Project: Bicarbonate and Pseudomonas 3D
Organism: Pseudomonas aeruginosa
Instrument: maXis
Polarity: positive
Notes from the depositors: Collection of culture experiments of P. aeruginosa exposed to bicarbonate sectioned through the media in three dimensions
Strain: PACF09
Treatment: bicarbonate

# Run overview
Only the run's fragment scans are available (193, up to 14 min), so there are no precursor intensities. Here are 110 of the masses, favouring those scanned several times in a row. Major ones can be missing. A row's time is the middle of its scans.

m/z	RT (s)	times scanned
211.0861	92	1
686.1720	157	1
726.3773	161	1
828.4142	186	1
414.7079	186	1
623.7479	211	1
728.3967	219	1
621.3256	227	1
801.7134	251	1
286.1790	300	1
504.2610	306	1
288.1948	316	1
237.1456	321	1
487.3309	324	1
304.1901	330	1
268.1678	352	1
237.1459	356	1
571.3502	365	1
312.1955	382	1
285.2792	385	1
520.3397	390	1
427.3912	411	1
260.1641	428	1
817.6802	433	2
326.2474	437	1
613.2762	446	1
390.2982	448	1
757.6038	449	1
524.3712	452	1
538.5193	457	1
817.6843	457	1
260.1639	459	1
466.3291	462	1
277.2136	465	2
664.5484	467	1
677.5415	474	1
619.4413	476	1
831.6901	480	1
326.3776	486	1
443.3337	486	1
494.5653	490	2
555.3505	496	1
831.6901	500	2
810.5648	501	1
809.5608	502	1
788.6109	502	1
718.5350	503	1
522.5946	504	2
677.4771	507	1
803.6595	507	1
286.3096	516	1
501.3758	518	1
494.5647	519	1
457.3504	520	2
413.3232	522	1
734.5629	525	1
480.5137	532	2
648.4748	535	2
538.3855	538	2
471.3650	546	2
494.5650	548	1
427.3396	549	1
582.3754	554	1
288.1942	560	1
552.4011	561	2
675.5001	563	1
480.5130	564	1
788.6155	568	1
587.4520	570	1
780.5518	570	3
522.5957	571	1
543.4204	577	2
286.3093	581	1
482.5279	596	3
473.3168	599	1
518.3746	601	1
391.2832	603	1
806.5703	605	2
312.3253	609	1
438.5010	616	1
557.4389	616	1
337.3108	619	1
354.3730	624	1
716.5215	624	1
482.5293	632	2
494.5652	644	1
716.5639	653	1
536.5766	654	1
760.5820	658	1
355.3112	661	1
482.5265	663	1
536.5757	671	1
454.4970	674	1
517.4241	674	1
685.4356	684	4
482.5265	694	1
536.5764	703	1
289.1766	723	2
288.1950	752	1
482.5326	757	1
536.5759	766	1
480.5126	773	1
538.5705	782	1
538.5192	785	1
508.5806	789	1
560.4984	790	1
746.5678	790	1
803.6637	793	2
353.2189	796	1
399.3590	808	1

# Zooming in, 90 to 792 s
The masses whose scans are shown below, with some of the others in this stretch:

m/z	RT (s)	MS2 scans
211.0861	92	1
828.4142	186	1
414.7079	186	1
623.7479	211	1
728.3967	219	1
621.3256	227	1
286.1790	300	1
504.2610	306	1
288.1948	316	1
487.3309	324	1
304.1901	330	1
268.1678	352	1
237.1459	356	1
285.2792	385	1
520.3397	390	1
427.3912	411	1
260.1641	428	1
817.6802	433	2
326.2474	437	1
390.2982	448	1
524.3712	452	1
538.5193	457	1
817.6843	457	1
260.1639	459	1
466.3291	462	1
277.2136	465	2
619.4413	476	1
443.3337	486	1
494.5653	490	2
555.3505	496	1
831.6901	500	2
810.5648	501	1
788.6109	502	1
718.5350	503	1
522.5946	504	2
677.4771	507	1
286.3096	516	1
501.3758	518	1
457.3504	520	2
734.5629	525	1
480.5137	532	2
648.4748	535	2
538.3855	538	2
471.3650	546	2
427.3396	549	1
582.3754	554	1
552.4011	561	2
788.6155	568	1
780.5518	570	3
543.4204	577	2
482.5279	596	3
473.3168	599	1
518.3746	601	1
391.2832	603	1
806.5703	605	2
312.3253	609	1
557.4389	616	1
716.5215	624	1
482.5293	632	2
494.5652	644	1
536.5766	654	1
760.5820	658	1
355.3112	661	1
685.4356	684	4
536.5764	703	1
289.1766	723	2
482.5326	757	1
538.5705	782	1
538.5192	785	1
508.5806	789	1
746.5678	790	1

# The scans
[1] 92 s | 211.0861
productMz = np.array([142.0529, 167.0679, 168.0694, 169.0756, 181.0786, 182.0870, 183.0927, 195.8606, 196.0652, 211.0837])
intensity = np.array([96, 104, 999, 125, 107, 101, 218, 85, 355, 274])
Ion formula C13H11N2O+; adduct and structure open. This scan alone may not settle the call.

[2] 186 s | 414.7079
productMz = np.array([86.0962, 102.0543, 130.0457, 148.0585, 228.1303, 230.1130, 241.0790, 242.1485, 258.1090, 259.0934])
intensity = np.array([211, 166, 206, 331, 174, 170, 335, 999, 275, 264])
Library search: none. Formula: undetermined. Fragments with one fitting formula: 102.0543 C4H8NO2+, 86.0962 C5H12N+. Often a marker: 86.0962 (leucine or isoleucine immonium); isomers are possible.

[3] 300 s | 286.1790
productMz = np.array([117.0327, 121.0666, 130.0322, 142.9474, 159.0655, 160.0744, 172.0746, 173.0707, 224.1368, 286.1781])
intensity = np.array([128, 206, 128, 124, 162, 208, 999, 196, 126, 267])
Ion formula probably C18H24NO2+. Some main peaks are unassigned, so the spectrum may be mixed.

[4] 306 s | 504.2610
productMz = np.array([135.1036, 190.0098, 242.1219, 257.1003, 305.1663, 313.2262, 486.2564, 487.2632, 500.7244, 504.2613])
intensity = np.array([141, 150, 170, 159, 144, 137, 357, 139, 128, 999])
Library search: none. Formula: undetermined.

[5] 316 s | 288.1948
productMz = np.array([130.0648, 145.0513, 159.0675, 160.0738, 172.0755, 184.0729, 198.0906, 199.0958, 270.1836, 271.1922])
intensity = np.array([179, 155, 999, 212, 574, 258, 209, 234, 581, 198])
Ion formula C18H26NO2+; adduct and structure open. Confidence 0.91. Class: Quinolines and derivatives. This scan alone may not settle the call.

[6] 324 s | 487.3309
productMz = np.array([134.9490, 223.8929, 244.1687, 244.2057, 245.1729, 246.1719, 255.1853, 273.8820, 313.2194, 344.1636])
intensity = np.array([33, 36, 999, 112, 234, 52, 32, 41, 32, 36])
Ion formula C32H43N2O2+; adduct and structure open. Confidence 0.99.

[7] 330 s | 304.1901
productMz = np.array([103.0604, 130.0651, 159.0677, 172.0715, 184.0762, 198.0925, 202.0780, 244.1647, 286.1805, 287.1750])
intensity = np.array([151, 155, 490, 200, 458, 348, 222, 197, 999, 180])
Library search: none. Formula: undetermined. Neutral losses: H2O to 286.1805. Fragments with one fitting formula: 130.0651 C9H8N+. Often a marker: 130.0651 (indole methylene); isomers are possible.

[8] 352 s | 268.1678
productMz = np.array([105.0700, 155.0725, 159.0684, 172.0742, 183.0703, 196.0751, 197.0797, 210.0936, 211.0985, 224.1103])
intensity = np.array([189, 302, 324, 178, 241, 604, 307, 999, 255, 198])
Ion formula C18H22NO+; adduct and structure open. This scan alone may not settle the call. Some main peaks are unassigned, so the spectrum may be mixed.

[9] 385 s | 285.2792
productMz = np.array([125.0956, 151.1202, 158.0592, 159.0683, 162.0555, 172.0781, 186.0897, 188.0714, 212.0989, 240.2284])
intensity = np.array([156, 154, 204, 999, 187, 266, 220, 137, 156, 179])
Ion formula probably C18H37O2+. Some main peaks are unassigned, so the spectrum may be mixed.

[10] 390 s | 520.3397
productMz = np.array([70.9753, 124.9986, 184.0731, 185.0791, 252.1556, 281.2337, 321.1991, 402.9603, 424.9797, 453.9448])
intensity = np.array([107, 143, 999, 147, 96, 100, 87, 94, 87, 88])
Likely formula C26H50NO7P ([M+H]+, ion C26H51NO7P+). Confidence 0.72. Class: Glycerophospholipids.

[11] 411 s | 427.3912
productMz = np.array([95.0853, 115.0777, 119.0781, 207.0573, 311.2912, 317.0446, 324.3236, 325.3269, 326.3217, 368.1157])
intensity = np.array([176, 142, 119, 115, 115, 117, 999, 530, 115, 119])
Ion formula probably C25H51N2O3+. Some main peaks are unassigned, so the spectrum may be mixed.

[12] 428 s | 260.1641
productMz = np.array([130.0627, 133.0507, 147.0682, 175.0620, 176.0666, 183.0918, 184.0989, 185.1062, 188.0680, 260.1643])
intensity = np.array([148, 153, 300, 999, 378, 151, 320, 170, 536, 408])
[M+H]+ of C16H21NO2; a weak lead is 2-heptyl-3-hydroxy-4(1H)-Quinolone, CCCCCCCc1nc2ccccc2c(O)c1O or something close to it. Some main peaks are unassigned, so the spectrum may be mixed.

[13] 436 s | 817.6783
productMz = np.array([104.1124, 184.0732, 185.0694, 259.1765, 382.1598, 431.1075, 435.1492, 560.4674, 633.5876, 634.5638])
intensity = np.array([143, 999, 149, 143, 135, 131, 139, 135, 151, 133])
A weak lead: PC O-38:2, C46H90NO7P, [M+NH4]+.

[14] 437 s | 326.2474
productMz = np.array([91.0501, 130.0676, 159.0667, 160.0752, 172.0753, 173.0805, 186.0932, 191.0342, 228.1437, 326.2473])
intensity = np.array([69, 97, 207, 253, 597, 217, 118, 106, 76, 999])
Ion formula C22H32NO+; adduct and structure open. Confidence 0.96. Class: Quinolines and derivatives.
Possible structures for C22H31NO [M+H]+ (probability): 2-[(Z)-dodec-7-enyl]-1-methylquinolin-4-one, CCCCC=CCCCCCCc1cc(=O)c2ccccc2n1C 0.10 | 2-[(Z)-dodec-5-enyl]-1-methylquinolin-4-one, CCCCCCC=CCCCCc1cc(=O)c2ccccc2n1C 0.09 | 3-[(E)-dodec-1-enyl]-2-methyl-1H-quinolin-4-one, CCCCCCCCCCC=Cc1c(C)[nH]c2ccccc2c1=O 0.07 | 2-[(Z)-dodec-3-enyl]-1-methylquinolin-4-one, CCCCCCCCC=CCCc1cc(=O)c2ccccc2n1C 0.06 | none of these 0.68

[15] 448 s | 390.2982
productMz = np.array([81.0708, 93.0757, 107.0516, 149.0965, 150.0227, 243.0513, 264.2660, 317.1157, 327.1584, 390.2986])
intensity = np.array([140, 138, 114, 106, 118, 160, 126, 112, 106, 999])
Ion formula probably C22H41NNaO3+. Another ion of the same compound would help confirm this.

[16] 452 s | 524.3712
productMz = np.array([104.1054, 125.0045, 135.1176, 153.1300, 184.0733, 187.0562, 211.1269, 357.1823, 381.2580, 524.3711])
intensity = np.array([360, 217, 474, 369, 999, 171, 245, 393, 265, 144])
lysophosphatidylcholine; LPC 18:0; C26H54NO7P; [M+H]+.

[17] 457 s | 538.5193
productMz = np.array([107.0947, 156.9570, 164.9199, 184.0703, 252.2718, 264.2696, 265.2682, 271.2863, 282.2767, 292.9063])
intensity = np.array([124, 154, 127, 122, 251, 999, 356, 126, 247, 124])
The fragments point to ceramide: Cer 18:1;O2/16:0, C34H67NO3, [M+H]+.

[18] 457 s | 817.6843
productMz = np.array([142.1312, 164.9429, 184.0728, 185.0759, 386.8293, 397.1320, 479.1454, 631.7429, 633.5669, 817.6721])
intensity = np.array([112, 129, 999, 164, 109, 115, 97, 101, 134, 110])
Likely the lipid PC O-38:2 (C46H90NO7P, [M+NH4]+). This scan alone may not settle the call. Confidence 0.70.

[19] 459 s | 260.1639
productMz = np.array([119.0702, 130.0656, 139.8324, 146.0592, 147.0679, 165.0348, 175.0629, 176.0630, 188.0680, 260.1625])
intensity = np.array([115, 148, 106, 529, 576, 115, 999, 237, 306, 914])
Likely 2-heptyl-3-hydroxy-4(1H)-Quinolone, CCCCCCCc1nc2ccccc2c(O)c1O or a close isomer (C16H21NO2, [M+H]+). Confidence 0.74. Class: Quinolines and derivatives.
Possible structures for C16H21NO2 [M+H]+ (probability): 2-heptyl-3-hydroxy-4(1H)-Quinolone, CCCCCCCc1nc2ccccc2c(O)c1O 0.43 | none of these 0.57

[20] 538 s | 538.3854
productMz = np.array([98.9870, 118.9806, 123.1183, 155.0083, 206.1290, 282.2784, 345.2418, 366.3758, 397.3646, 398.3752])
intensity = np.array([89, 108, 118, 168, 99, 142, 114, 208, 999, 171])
LPE 22:0, C27H56NO7P, [M+H]+; lysophosphatidylethanolamine by its class-specific fragments.

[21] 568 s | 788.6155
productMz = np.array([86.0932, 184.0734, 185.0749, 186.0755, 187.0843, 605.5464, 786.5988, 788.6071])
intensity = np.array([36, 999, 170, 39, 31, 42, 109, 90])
Level 3: PC 36:1 | C44H86NO8P | [M+H]+.

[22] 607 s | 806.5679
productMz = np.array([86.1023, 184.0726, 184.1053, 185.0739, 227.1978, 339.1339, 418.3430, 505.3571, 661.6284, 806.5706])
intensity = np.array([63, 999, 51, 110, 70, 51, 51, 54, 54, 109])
PC 38:6, C46H80NO8P, [M+H]+; phosphatidylcholine by its class-specific fragments.

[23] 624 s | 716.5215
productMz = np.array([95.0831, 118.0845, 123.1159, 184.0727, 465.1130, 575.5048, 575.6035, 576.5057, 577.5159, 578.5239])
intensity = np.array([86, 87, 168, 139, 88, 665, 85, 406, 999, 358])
Ion formula C39H75NO8P+; adduct and structure open. Confidence 0.98. Class: Glycerophospholipids.

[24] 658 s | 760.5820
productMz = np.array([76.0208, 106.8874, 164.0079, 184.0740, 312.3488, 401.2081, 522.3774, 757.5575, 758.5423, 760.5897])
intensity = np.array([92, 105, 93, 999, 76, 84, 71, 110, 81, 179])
Lipid: PC 34:1 (C42H82NO8P, [M+H]+).

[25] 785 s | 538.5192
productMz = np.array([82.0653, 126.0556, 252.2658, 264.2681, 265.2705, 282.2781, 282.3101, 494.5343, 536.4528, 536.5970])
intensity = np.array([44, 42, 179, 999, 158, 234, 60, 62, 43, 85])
Fragments are those of a ceramide. Mass fits Cer 18:1;O2/16:0, C34H67NO3, as [M+H]+.

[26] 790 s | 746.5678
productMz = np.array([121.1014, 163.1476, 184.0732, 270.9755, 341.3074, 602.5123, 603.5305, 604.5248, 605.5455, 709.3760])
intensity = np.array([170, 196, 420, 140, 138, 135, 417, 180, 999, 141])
Ion formula C41H81NO8P+; adduct and structure open. Confidence 0.92. Class: Glycerophospholipids.

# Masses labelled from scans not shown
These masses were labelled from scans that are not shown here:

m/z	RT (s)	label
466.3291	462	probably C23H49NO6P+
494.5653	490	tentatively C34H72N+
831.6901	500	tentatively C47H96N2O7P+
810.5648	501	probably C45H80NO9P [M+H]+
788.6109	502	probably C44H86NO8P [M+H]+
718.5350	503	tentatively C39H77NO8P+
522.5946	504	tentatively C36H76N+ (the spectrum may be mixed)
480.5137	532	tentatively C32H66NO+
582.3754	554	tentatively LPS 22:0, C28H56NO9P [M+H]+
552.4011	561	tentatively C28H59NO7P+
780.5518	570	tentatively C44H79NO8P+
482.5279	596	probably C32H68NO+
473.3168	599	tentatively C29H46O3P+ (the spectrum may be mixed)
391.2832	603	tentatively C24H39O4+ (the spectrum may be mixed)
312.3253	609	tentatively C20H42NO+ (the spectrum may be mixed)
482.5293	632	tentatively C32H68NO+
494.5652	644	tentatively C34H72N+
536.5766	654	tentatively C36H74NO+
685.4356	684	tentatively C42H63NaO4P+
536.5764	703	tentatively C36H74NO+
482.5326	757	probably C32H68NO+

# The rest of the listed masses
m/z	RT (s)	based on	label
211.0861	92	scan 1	probably C13H11N2O+
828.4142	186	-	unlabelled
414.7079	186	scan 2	unlabelled
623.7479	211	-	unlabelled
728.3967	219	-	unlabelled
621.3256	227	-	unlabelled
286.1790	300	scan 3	tentatively C18H24NO2+ (the spectrum may be mixed)
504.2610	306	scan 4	unlabelled
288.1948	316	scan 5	probably C18H26NO2+
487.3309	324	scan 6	C32H43N2O2+
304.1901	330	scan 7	unlabelled
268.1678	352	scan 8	probably C18H22NO+ (the spectrum may be mixed)
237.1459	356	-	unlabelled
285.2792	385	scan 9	tentatively C18H37O2+ (the spectrum may be mixed)
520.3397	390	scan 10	probably C26H50NO7P [M+H]+
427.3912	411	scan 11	tentatively C25H51N2O3+ (the spectrum may be mixed)
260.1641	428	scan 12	tentatively 2-heptyl-3-hydroxy-4(1H)-Quinolone or an isomer, C16H21NO2 [M+H]+ (the spectrum may be mixed)
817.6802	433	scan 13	tentatively PC O-38:2, C46H90NO7P [M+NH4]+
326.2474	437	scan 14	C22H32NO+
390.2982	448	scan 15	tentatively C22H41NNaO3+
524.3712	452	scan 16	LPC 18:0, C26H54NO7P [M+H]+
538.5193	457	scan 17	Cer 18:1;O2/16:0, C34H67NO3 [M+H]+
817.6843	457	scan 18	likely PC O-38:2, C46H90NO7P [M+NH4]+
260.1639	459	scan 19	likely 2-heptyl-3-hydroxy-4(1H)-Quinolone or an isomer, C16H21NO2 [M+H]+
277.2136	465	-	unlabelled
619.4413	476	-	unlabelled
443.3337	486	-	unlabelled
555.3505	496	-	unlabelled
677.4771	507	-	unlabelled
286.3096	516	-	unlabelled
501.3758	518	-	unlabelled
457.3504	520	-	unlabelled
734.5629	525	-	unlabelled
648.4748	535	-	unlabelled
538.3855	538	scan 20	LPE 22:0, C27H56NO7P [M+H]+
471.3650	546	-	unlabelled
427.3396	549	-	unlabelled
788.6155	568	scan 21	PC 36:1, C44H86NO8P [M+H]+
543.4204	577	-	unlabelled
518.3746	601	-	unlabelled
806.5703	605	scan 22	PC 38:6, C46H80NO8P [M+H]+
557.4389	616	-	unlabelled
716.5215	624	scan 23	C39H75NO8P+
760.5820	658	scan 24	PC 34:1, C42H82NO8P [M+H]+
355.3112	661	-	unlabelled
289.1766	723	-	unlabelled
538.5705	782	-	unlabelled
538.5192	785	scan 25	Cer 18:1;O2/16:0, C34H67NO3 [M+H]+
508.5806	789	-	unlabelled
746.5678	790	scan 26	C41H81NO8P+